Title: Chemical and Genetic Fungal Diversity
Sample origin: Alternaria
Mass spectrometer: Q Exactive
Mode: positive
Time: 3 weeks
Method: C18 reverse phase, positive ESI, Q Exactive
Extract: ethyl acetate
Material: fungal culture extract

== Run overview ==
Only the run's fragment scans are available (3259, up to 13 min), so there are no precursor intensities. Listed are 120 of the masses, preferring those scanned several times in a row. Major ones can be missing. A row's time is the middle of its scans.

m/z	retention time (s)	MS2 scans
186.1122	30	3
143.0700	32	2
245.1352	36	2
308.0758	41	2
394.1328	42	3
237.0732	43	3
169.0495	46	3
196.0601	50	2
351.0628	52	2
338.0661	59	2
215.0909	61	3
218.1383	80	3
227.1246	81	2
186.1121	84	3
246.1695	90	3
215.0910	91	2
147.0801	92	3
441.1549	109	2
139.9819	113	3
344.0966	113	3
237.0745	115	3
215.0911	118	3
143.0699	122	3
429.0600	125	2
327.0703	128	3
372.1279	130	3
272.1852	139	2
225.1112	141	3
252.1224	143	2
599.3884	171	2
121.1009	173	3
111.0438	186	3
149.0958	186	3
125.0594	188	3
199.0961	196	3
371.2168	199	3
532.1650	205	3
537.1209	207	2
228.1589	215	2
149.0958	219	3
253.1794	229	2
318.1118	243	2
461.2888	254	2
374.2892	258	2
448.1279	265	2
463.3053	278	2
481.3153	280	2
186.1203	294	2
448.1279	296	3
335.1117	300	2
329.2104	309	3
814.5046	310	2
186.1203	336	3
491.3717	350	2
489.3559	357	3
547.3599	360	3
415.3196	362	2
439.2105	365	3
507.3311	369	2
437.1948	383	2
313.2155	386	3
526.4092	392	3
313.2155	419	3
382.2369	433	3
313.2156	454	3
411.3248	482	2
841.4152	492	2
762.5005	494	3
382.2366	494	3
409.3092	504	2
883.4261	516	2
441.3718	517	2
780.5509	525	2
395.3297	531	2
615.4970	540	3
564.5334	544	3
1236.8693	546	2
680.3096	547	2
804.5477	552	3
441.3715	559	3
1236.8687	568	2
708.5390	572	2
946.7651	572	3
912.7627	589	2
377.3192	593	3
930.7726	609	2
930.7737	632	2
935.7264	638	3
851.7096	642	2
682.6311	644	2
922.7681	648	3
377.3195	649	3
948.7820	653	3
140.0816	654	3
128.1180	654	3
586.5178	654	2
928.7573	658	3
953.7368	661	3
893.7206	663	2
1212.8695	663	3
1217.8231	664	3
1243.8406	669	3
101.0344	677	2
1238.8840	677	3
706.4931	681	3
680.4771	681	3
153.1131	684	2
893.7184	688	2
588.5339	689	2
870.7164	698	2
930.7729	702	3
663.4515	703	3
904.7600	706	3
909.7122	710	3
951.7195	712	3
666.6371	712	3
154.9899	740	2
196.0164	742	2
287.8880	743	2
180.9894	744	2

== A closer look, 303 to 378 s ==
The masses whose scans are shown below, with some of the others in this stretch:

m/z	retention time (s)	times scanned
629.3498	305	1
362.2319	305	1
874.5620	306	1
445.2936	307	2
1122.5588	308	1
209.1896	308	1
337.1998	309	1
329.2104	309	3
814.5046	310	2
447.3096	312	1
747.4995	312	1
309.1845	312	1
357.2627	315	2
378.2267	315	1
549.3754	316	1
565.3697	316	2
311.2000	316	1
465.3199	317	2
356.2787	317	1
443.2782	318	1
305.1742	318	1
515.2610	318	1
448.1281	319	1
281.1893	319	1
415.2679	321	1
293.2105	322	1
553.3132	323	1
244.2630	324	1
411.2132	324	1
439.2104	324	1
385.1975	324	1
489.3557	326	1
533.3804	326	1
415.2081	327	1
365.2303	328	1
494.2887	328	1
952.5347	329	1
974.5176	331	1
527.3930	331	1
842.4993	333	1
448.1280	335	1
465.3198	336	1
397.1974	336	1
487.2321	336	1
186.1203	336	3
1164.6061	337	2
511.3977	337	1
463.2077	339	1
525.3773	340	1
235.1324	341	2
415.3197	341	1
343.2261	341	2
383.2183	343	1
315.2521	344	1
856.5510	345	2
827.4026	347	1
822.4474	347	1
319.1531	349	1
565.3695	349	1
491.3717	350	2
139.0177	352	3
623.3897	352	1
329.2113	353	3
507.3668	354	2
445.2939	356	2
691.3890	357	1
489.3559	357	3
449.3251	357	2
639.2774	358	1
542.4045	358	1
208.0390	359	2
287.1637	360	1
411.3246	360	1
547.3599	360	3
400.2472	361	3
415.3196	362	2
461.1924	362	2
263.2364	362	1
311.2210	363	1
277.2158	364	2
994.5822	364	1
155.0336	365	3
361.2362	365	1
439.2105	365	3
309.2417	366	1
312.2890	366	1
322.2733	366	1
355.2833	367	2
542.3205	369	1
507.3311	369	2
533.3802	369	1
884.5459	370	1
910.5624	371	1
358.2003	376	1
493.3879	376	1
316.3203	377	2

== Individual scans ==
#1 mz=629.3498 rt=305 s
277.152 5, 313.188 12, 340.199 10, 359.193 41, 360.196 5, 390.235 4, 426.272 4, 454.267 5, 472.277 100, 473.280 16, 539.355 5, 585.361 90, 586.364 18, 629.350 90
C31H50N4NaO8+; most likely C31H50N4O8 as [M+Na]+. No structure assigned.
Peaks:
  629.350: precursor
  585.361: C30H50N4NaO6+ (loss of CO2)
  539.355: C29H48N4NaO4+ (loss of C2H2O4)
  472.277: C24H39N3NaO5+
  454.267: C24H37N3NaO4+
  426.272: C23H37N3NaO3+
  390.235: C19H33N3NaO4+
  359.193: C18H28N2NaO4+
  340.199: C18H27N3NaO2+
  313.188: C17H26N2NaO2+
  277.152: C13H22N2NaO3+

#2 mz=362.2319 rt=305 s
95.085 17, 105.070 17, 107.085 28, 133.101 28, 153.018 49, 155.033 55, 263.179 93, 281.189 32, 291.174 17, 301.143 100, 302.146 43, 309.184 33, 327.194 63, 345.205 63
Ion formula probably C21H32NO4+.
Peaks:
  345.205: C21H29O4+ (loss of NH3)
  327.194: C21H27O3+ (loss of H2O + NH3)
  309.184: C21H25O2+ (loss of 2 H2O + NH3)
  291.174: C21H23O+
  281.189: C20H25O+
  263.179: C20H23+
  155.033: C7H7O4+
  153.018: C7H5O4+
  133.101: C10H13+
  107.085: C8H11+
  105.070: C8H9+
  95.085: C7H11+

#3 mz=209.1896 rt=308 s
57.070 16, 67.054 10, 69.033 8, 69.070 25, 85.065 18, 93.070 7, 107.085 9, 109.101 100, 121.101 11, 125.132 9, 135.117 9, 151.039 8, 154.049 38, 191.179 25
The ion is C14H25O+.
Peaks:
  191.179: C14H23+ (loss of H2O)
  135.117: C10H15+ (loss of C4H10O)
  125.132: C9H17+ (loss of C5H8O)
  109.101: C8H13+
  107.085: C8H11+
  93.070: C7H9+
  85.065: C5H9O+
  69.070: C5H9+
  69.033: C4H5O+
  67.054: C5H7+
  57.070: C4H9+

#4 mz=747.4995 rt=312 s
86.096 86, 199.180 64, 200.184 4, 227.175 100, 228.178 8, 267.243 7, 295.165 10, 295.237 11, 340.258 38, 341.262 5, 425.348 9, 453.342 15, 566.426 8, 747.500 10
C39H67N6O8+; most likely C39H66N6O8 as [M+H]+. No structure assigned. Class: Polypeptides.
Peaks:
  747.500: precursor
  566.426: C30H56N5O5+
  425.348: C23H45N4O3+
  340.258: C18H34N3O3+
  295.237: C17H31N2O2+
  295.165: C15H23N2O4+
  267.243: C16H31N2O+
  227.175: C12H23N2O2+
  199.180: C11H23N2O+
  86.096: C5H12N+

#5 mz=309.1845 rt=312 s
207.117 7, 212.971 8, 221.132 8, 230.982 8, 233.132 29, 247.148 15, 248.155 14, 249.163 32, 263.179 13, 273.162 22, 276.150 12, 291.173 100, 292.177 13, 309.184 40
The ion is C21H25O2+.
Peaks:
  309.184: precursor
  291.173: C21H23O+ (loss of H2O)
  276.150: C20H20O+•
  263.179: C20H23+ (loss of CH2O2)
  249.163: C19H21+ (loss of C2H4O2)
  248.155: C19H20+•
  247.148: C19H19+ (loss of C2H6O2)
  233.132: C18H17+ (loss of C3H8O2)
  221.132: C17H17+ (loss of C4H8O2)
  207.117: C16H15+

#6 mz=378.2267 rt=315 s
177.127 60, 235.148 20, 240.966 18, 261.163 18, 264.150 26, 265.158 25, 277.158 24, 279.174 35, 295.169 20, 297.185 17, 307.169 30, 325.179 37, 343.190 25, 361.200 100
C21H32NO5+; most likely C21H28O5 as [M+NH4]+. No structure assigned.
Peaks:
  361.200: C21H29O5+ (loss of NH3)
  343.190: C21H27O4+ (loss of H2O + NH3)
  325.179: C21H25O3+ (loss of 2 H2O + NH3)
  307.169: C21H23O2+
  297.185: C20H25O2+
  295.169: C20H23O2+
  279.174: C20H23O+
  277.158: C20H21O+
  265.158: C19H21O+
  264.150: C19H20O+•
  261.163: C20H21+
  235.148: C18H19+
  177.127: C12H17O+
Candidates for C21H28O5 [M+NH4]+, with the chance of each:
  0.12 CC12CCC(=O)C=C1C=CC1C2C(O)CC2(C)C1CCC2(O)C(=O)CO
  0.88 not listed

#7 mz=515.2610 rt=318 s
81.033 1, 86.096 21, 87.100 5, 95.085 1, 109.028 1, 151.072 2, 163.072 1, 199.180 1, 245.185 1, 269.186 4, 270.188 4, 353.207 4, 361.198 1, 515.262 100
Fragments with one fitting formula: 109.028 C6H5O2+, 86.096 C5H12N+, 81.033 C5H5O+. Possible markers: 86.096 (leucine or isoleucine immonium). No formula scored well. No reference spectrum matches.

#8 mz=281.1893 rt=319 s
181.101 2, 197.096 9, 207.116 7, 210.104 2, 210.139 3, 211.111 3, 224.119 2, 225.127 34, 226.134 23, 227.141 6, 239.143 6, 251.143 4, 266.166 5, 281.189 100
The ion is C20H25O+.
Peaks:
  281.189: precursor
  266.166: C19H22O+•
  251.143: C18H19O+ (loss of C2H6)
  239.143: C17H19O+ (loss of C3H6)
  226.134: C16H18O+•
  225.127: C16H17O+ (loss of C4H8)
  211.111: C15H15O+ (loss of C5H10)
  207.116: C16H15+ (loss of C4H10O)
  197.096: C14H13O+ (loss of C6H12)
  181.101: C14H13+

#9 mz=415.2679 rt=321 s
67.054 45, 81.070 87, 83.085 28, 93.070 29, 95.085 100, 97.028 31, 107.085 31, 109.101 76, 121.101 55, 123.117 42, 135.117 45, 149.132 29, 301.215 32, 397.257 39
C22H39O7+; most likely C22H38O7 as [M+H]+. No structure assigned.
Peaks:
  397.257: C22H37O6+ (loss of H2O)
  301.215: C20H29O2+
  149.132: C11H17+
  135.117: C10H15+
  123.117: C9H15+
  109.101: C8H13+
  107.085: C8H11+
  97.028: C5H5O2+
  95.085: C7H11+
  93.070: C7H9+
  83.085: C6H11+
  81.070: C6H9+
  67.054: C5H7+

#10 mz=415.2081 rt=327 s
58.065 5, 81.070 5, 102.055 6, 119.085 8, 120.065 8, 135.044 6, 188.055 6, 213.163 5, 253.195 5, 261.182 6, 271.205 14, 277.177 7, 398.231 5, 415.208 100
C22H32NaO6+; most likely C22H32O6 as [M+Na]+. No structure assigned.
Peaks:
  415.208: precursor
  277.177: C15H26NaO3+
  271.205: C19H27O+
  261.182: C15H26NaO2+
  253.195: C19H25+
  213.163: C16H21+
  135.044: C8H7O2+
  119.085: C9H11+
  81.070: C6H9+

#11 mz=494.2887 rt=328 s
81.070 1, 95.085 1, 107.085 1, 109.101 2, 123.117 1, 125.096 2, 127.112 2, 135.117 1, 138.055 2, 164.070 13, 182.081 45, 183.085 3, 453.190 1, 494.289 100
Candidate ion formulas, none certain: C30H40NO5+, score 0.83. Assuming C30H40NO5+: peaks explained: 182.081 C9H12NO3+, 164.070 C9H10NO2+, 138.055 C7H8NO2+, 127.112 C8H15O+. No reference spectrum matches.

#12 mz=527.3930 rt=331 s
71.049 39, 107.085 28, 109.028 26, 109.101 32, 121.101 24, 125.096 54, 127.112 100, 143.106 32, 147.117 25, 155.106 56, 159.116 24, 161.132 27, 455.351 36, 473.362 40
C30H55O7+; most likely C30H54O7 as [M+H]+. No structure assigned.
Peaks:
  473.362: C30H49O4+ (loss of 3 H2O)
  455.351: C30H47O3+
  161.132: C12H17+
  159.116: C12H15+
  155.106: C9H15O2+
  147.117: C11H15+
  143.106: C8H15O2+
  127.112: C8H15O+
  125.096: C8H13O+
  109.101: C8H13+
  109.028: C6H5O2+
  107.085: C8H11+
  71.049: C4H7O+

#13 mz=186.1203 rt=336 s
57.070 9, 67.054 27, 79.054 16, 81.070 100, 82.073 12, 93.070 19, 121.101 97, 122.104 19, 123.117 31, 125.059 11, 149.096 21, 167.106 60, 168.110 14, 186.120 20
C10H17O3+; most likely C10H16O3 as [M+H]+. No structure assigned. What was isolated is the M+1 isotope of that ion.

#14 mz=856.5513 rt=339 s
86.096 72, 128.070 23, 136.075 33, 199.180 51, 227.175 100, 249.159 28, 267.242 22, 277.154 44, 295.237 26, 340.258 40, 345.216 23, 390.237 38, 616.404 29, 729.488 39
Fragments with one fitting formula: 136.075 C8H10NO+, 128.070 C6H10NO2+, 86.096 C5H12N+. Possible markers: 136.075 (tyrosine immonium), 86.096 (leucine or isoleucine immonium). No formula scored well. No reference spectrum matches.

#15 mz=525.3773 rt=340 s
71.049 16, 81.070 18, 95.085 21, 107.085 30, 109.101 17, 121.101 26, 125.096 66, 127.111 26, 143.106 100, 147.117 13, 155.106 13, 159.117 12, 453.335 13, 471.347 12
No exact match. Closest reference: Cycloastragenol, CC(C)(O)C1CCC(C)(C2C(O)CC3(C)C4CC(O)C5C(C)(C)C(O)CCC56CC46CCC23C)O1 ([M+H]+ 491.3731), shifted by +34.0055 (+H2O2). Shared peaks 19, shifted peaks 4. Ion C30H53O7+, neutral C30H52O7. The link is tentative.
Peaks:
  471.347: C30H47O4+ (loss of 3 H2O)
  453.335: C30H45O3+
  159.117: C12H15+
  155.106: C9H15O2+
  147.117: C11H15+
  143.106: C8H15O2+
  127.111: C8H15O+
  125.096: C8H13O+
  109.101: C8H13+
  107.085: C8H11+
  95.085: C7H11+
  81.070: C6H9+
  71.049: C4H7O+

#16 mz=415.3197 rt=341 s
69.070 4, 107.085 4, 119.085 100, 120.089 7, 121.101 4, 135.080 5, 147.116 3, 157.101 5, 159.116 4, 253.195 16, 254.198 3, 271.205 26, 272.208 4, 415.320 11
[M+H]+ of C27H42O3; best candidate, uncertain: diosgenin, CC1CCC2(OC1)OC1CC3C4CC=C5CC(O)CCC5(C)C4CCC3(C)C1C2C.
Peaks:
  415.320: precursor
  271.205: C19H27O+
  253.195: C19H25+
  157.101: C12H13+
  135.080: C9H11O+
  119.085: C9H11+
  107.085: C8H11+
Candidates for C27H42O3 [M+H]+, with the chance of each:
  0.62 diosgenin, CC1CCC2(OC1)OC1CC3C4CC=C5CC(O)CCC5(C)C4CCC3(C)C1C2C
  0.09 CC1CCC2(OC1)OC1CC3C4CC(O)C5CC=CCC5(C)C4CCC3(C)C1C2C
  0.06 CC1CCC2(OC1)OC1CC3C4CC=C5CC(O)CCC5(C)C4CCC3C1(C)C2C
  0.04 CC1CCC2(OC1)OC1C(O)C3C4CCC5CC=CCC5(C)C4CCC3(C)C1C2C
  0.19 not listed

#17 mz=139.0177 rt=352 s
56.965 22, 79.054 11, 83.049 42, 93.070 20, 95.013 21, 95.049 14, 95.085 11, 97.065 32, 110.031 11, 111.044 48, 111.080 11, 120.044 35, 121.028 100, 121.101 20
No formula scored well. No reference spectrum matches.

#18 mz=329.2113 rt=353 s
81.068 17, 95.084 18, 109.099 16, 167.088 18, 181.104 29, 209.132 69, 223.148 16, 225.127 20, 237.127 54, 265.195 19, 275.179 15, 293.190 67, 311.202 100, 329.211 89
The ion is C21H29O3+. A better scan would help confirm this.

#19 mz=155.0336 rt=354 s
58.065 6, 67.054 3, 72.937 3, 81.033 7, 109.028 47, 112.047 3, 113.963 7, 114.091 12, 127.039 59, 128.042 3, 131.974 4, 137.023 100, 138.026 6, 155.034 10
C7H7O4+; most likely C7H6O4 as [M+H]+. No structure assigned.
Peaks:
  155.034: precursor
  137.023: C7H5O3+ (loss of H2O)
  127.039: C6H7O3+ (loss of CO)
  109.028: C6H5O2+ (loss of CH2O2)
  81.033: C5H5O+ (loss of C2H2O3)

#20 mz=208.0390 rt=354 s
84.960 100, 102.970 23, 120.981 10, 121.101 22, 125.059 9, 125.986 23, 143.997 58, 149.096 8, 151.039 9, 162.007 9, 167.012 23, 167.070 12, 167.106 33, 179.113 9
Likely calcium adduct ion: CaC7H10N3O2+.

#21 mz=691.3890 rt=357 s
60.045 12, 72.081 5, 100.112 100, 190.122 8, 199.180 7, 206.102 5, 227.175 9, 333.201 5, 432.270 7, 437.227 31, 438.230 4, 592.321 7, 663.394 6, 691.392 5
C35H55N4O10+; most likely C35H54N4O10 as [M+H]+. No structure assigned.
Peaks:
  691.392: precursor
  663.394: C34H55N4O9+ (loss of CO)
  592.321: C30H46N3O9+ (loss of C5H9NO)
  437.227: C22H33N2O7+
  432.270: C20H38N3O7+
  333.201: C15H29N2O6+
  227.175: C12H23N2O2+
  206.102: C8H16NO5+
  199.180: C11H23N2O+
  190.122: C12H16NO+
  100.112: C6H14N+
  72.081: C4H10N+
  60.045: C2H6NO+

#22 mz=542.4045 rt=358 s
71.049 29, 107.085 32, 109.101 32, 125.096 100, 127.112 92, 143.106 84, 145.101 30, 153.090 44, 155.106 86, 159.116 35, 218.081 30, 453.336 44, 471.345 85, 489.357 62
The ion is C30H56NO7+.
Peaks:
  489.357: C30H49O5+ (loss of 2 H2O + NH3)
  471.345: C30H47O4+
  453.336: C30H45O3+
  218.081: C12H12NO3+
  159.116: C12H15+
  155.106: C9H15O2+
  153.090: C9H13O2+
  145.101: C11H13+
  143.106: C8H15O2+
  127.112: C8H15O+
  125.096: C8H13O+
  109.101: C8H13+
  107.085: C8H11+
  71.049: C4H7O+

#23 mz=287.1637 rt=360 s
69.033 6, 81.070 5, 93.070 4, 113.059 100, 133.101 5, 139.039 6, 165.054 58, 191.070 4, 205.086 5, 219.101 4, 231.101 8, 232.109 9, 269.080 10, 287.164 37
The ion is C18H23O3+.
Peaks:
  287.164: precursor
  231.101: C14H15O3+ (loss of C4H8)
  205.086: C12H13O3+ (loss of C6H10)
  191.070: C11H11O3+ (loss of C7H12)
  165.054: C9H9O3+
  139.039: C7H7O3+
  133.101: C10H13+
  113.059: C6H9O2+
  93.070: C7H9+
  81.070: C6H9+
  69.033: C4H5O+

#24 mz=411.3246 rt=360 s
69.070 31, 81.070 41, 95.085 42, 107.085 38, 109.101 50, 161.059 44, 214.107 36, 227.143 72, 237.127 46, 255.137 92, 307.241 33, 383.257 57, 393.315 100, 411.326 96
The ion is C28H43O2+.
Peaks:
  411.326: precursor
  393.315: C28H41O+ (loss of H2O)
  307.241: C23H31+
  255.137: C17H19O2+
  227.143: C16H19O+
  161.059: C10H9O2+
  109.101: C8H13+
  107.085: C8H11+
  95.085: C7H11+
  81.070: C6H9+
  69.070: C5H9+

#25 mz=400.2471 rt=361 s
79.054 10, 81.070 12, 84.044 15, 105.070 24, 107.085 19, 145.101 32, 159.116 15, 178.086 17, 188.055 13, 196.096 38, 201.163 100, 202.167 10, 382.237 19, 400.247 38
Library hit: Altersetin; C24H33NO4; [M+H]+; CC=CC=CC1C=CC2CC(C)CCC2C1(C)C(O)=C1C(=O)C(C(C)O)N=C1O. The isomer CC=CC=CC1C=CC2CC(C)CCC2C1(C)C(=O)c1c(O)[nH]c(C(C)O)c1O fits about as well.
Peaks:
  400.247: precursor
  382.237: C24H32NO3+ (loss of H2O)
  201.163: C15H21+
  196.096: C10H14NO3+
  178.086: C10H12NO2+
  159.116: C12H15+
  145.101: C11H13+
  107.085: C8H11+
  105.070: C8H9+
  84.044: C4H6NO+
  81.070: C6H9+
  79.054: C6H7+

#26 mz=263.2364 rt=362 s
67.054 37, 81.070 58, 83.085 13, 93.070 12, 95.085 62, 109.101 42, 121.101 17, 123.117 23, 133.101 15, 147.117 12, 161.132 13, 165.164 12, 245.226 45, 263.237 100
The ion is C18H31O+.
Peaks:
  263.237: precursor
  245.226: C18H29+ (loss of H2O)
  165.164: C12H21+ (loss of C6H10O)
  161.132: C12H17+
  147.117: C11H15+
  133.101: C10H13+
  123.117: C9H15+
  109.101: C8H13+
  95.085: C7H11+
  93.070: C7H9+
  83.085: C6H11+
  81.070: C6H9+
  67.054: C5H7+

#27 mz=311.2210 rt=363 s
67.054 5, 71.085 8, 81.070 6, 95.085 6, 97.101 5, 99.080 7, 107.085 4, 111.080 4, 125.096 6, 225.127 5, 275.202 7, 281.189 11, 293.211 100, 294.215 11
C18H31O4+; most likely C18H30O4 as [M+H]+. No structure assigned.
Peaks:
  293.211: C18H29O3+ (loss of H2O)
  125.096: C8H13O+
  111.080: C7H11O+
  107.085: C8H11+
  99.080: C6H11O+
  97.101: C7H13+
  95.085: C7H11+
  81.070: C6H9+
  71.085: C5H11+
  67.054: C5H7+

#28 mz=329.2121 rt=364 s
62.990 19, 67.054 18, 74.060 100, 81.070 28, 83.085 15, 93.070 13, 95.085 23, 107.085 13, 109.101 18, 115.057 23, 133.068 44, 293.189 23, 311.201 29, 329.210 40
Ion formula probably C21H29O3+.

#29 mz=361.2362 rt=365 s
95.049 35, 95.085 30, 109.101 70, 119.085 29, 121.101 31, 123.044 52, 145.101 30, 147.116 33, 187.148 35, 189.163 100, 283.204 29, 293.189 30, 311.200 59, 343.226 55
C22H33O4+; most likely C22H32O4 as [M+H]+. No structure assigned. Class: Prenol lipids.
Peaks:
  343.226: C22H31O3+ (loss of H2O)
  311.200: C21H27O2+
  293.189: C21H25O+
  283.204: C20H27O+ (loss of C2H6O3)
  189.163: C14H21+
  187.148: C14H19+
  147.116: C11H15+
  145.101: C11H13+
  123.044: C7H7O2+
  119.085: C9H11+
  109.101: C8H13+
  95.085: C7H11+
  95.049: C6H7O+

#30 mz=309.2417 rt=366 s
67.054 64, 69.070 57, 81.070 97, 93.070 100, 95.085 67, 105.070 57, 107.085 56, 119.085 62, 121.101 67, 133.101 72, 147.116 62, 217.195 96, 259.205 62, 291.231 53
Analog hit: FA 20:3 | [M+H]+ | delta +1.9793 | +O -CH2. 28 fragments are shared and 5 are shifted. Formula C19H32O3, [M+H]+. The link is tentative.
Peaks:
  291.231: C19H31O2+ (loss of H2O)
  147.116: C11H15+
  133.101: C10H13+
  119.085: C9H11+
  107.085: C8H11+
  105.070: C8H9+
  95.085: C7H11+
  93.070: C7H9+
  81.070: C6H9+
  69.070: C5H9+
  67.054: C5H7+

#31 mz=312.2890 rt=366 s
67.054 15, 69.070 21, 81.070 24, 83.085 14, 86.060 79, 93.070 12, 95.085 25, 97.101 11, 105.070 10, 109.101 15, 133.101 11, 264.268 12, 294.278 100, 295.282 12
A weak lead: SPB 19:2;O2, C19H37NO2, [M+H]+.
Peaks:
  294.278: C19H36NO+ (loss of H2O)
  264.268: C18H34N+ (loss of CH4O2)
  133.101: C10H13+
  109.101: C8H13+
  105.070: C8H9+
  97.101: C7H13+
  95.085: C7H11+
  93.070: C7H9+
  86.060: C4H8NO+
  83.085: C6H11+
  81.070: C6H9+
  69.070: C5H9+
  67.054: C5H7+

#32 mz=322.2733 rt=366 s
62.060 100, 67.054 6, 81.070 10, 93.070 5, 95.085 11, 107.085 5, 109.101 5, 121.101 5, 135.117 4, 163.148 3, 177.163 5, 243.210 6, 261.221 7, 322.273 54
The ion is C20H36NO2+.
Peaks:
  322.273: precursor
  261.221: C18H29O+ (loss of C2H7NO)
  243.210: C18H27+
  177.163: C13H21+
  109.101: C8H13+
  107.085: C8H11+
  95.085: C7H11+
  93.070: C7H9+
  81.070: C6H9+
  67.054: C5H7+
  62.060: C2H8NO+

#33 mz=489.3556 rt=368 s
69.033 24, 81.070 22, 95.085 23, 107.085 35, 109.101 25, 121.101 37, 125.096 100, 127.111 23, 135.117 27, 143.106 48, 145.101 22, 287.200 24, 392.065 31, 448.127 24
The ion is C30H49O5+.
Peaks:
  287.200: C19H27O2+
  145.101: C11H13+
  143.106: C8H15O2+
  135.117: C10H15+
  127.111: C8H15O+
  125.096: C8H13O+
  109.101: C8H13+
  107.085: C8H11+
  95.085: C7H11+
  81.070: C6H9+
  69.033: C4H5O+

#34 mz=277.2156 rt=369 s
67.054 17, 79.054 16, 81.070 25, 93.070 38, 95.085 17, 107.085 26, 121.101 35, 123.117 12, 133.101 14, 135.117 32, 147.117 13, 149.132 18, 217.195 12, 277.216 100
The ion is C18H29O2+. Possibly formed in the source.
Peaks:
  277.216: precursor
  217.195: C16H25+ (loss of C2H4O2)
  149.132: C11H17+
  147.117: C11H15+
  135.117: C10H15+
  133.101: C10H13+
  123.117: C9H15+
  107.085: C8H11+
  95.085: C7H11+
  93.070: C7H9+
  81.070: C6H9+
  79.054: C6H7+
  67.054: C5H7+

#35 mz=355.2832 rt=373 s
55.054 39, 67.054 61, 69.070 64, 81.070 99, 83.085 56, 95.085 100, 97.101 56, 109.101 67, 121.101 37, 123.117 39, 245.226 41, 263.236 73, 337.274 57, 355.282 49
C21H39O4+; most likely C21H38O4 as [M+H]+. No structure assigned.
Peaks:
  355.282: precursor
  263.236: C18H31O+ (loss of C3H8O3)
  245.226: C18H29+
  123.117: C9H15+
  109.101: C8H13+
  97.101: C7H13+
  95.085: C7H11+
  83.085: C6H11+
  81.070: C6H9+
  69.070: C5H9+
  67.054: C5H7+
  55.054: C4H7+

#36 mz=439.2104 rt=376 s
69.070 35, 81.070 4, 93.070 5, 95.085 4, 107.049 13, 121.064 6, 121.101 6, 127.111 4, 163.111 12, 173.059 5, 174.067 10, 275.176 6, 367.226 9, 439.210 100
The ion is C26H31O6+.
Peaks:
  439.210: precursor
  367.226: C24H31O3+ (loss of C2O3)
  174.067: C11H10O2+•
  173.059: C11H9O2+
  163.111: C11H15O+
  127.111: C8H15O+
  121.064: C8H9O+
  107.049: C7H7O+
  95.085: C7H11+
  93.070: C7H9+
  81.070: C6H9+
  69.070: C5H9+

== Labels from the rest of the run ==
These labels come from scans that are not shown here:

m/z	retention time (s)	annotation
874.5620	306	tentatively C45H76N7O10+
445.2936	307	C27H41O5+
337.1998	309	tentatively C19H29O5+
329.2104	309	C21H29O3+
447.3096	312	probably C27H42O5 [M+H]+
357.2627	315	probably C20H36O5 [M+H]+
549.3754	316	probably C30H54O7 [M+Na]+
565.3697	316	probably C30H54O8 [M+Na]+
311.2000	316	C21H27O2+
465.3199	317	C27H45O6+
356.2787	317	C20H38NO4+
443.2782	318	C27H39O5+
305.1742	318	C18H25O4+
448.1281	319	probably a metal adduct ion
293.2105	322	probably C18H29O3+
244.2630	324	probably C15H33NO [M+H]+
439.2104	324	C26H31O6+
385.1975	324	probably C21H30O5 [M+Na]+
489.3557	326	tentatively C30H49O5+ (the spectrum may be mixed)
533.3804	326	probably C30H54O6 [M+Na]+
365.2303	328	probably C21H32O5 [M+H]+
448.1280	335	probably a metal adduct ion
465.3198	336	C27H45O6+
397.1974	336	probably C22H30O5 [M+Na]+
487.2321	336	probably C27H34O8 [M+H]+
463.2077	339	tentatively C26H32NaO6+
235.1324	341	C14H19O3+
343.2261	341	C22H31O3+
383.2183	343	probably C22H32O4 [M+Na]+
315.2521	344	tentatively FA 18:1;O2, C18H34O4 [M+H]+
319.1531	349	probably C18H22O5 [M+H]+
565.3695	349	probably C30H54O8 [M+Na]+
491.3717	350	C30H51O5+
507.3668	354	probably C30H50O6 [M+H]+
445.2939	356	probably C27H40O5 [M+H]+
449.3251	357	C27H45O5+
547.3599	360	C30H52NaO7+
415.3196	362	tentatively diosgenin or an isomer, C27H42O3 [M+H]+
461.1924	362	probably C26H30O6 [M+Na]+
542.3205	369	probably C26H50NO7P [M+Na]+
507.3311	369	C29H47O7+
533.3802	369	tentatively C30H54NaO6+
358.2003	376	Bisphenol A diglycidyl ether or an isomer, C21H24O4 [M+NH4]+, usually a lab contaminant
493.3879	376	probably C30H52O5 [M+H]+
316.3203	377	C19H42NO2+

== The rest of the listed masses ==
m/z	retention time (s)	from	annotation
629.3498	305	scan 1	probably C31H50N4O8 [M+Na]+
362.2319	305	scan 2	tentatively C21H32NO4+
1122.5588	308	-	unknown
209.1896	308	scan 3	C14H25O+
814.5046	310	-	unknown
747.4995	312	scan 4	probably C39H66N6O8 [M+H]+
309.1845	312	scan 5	C21H25O2+
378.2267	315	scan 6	probably C21H28O5 [M+NH4]+
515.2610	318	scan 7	unknown
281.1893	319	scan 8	C20H25O+
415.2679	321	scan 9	probably C22H38O7 [M+H]+
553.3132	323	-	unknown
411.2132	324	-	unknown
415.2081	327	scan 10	probably C22H32O6 [M+Na]+
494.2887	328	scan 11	unknown
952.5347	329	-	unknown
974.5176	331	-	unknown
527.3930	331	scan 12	probably C30H54O7 [M+H]+
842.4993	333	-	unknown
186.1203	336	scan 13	perhaps an isotope peak of C10H17O3+
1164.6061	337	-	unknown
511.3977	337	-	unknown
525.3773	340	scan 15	probably C30H52O7 [M+H]+
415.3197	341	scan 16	tentatively diosgenin, C27H42O3 [M+H]+
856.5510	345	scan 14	unknown
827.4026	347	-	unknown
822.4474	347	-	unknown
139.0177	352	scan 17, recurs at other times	unknown (perhaps background, or a peak's tail)
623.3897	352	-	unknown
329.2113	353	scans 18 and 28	probably C21H29O3+
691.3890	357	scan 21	probably C35H54N4O10 [M+H]+
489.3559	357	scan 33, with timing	probably [M+H-H2O]+ of the molecule that gives 507.3668 (C30H50O6)
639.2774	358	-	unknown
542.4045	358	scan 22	C30H56NO7+
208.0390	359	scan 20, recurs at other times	probably a calcium adduct ion (perhaps background, or a peak's tail)
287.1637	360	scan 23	C18H23O3+
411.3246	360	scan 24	C28H43O2+
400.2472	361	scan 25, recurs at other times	putatively Altersetin or an isomer, C24H33NO4 [M+H]+ (perhaps background, or a peak's tail)
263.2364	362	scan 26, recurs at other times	C18H31O+ (perhaps background, or a peak's tail)
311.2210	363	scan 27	probably C18H30O4 [M+H]+
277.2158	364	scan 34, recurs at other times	C18H29O2+ (perhaps background, or a peak's tail)
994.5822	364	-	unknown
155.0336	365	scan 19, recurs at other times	probably C7H6O4 [M+H]+ (perhaps background, or a peak's tail)
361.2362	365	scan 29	probably C22H32O4 [M+H]+
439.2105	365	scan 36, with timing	probably [M+H]+ of the molecule that gives 461.1924 (C26H30O6)
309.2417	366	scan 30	probably C19H32O3 [M+H]+
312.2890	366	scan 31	tentatively SPB 19:2;O2, C19H37NO2 [M+H]+
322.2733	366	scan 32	C20H36NO2+
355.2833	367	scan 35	probably C21H38O4 [M+H]+
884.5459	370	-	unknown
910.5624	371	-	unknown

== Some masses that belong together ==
- At 354 s, 2 masses probably come from one molecule, C30H50O6: 507.3668 [M+H]+ and 489.3559 [M+H-H2O]+.
- At 362 s, 2 masses probably come from one molecule, C26H30O6: 461.1924 [M+Na]+ and 439.2105 [M+H]+.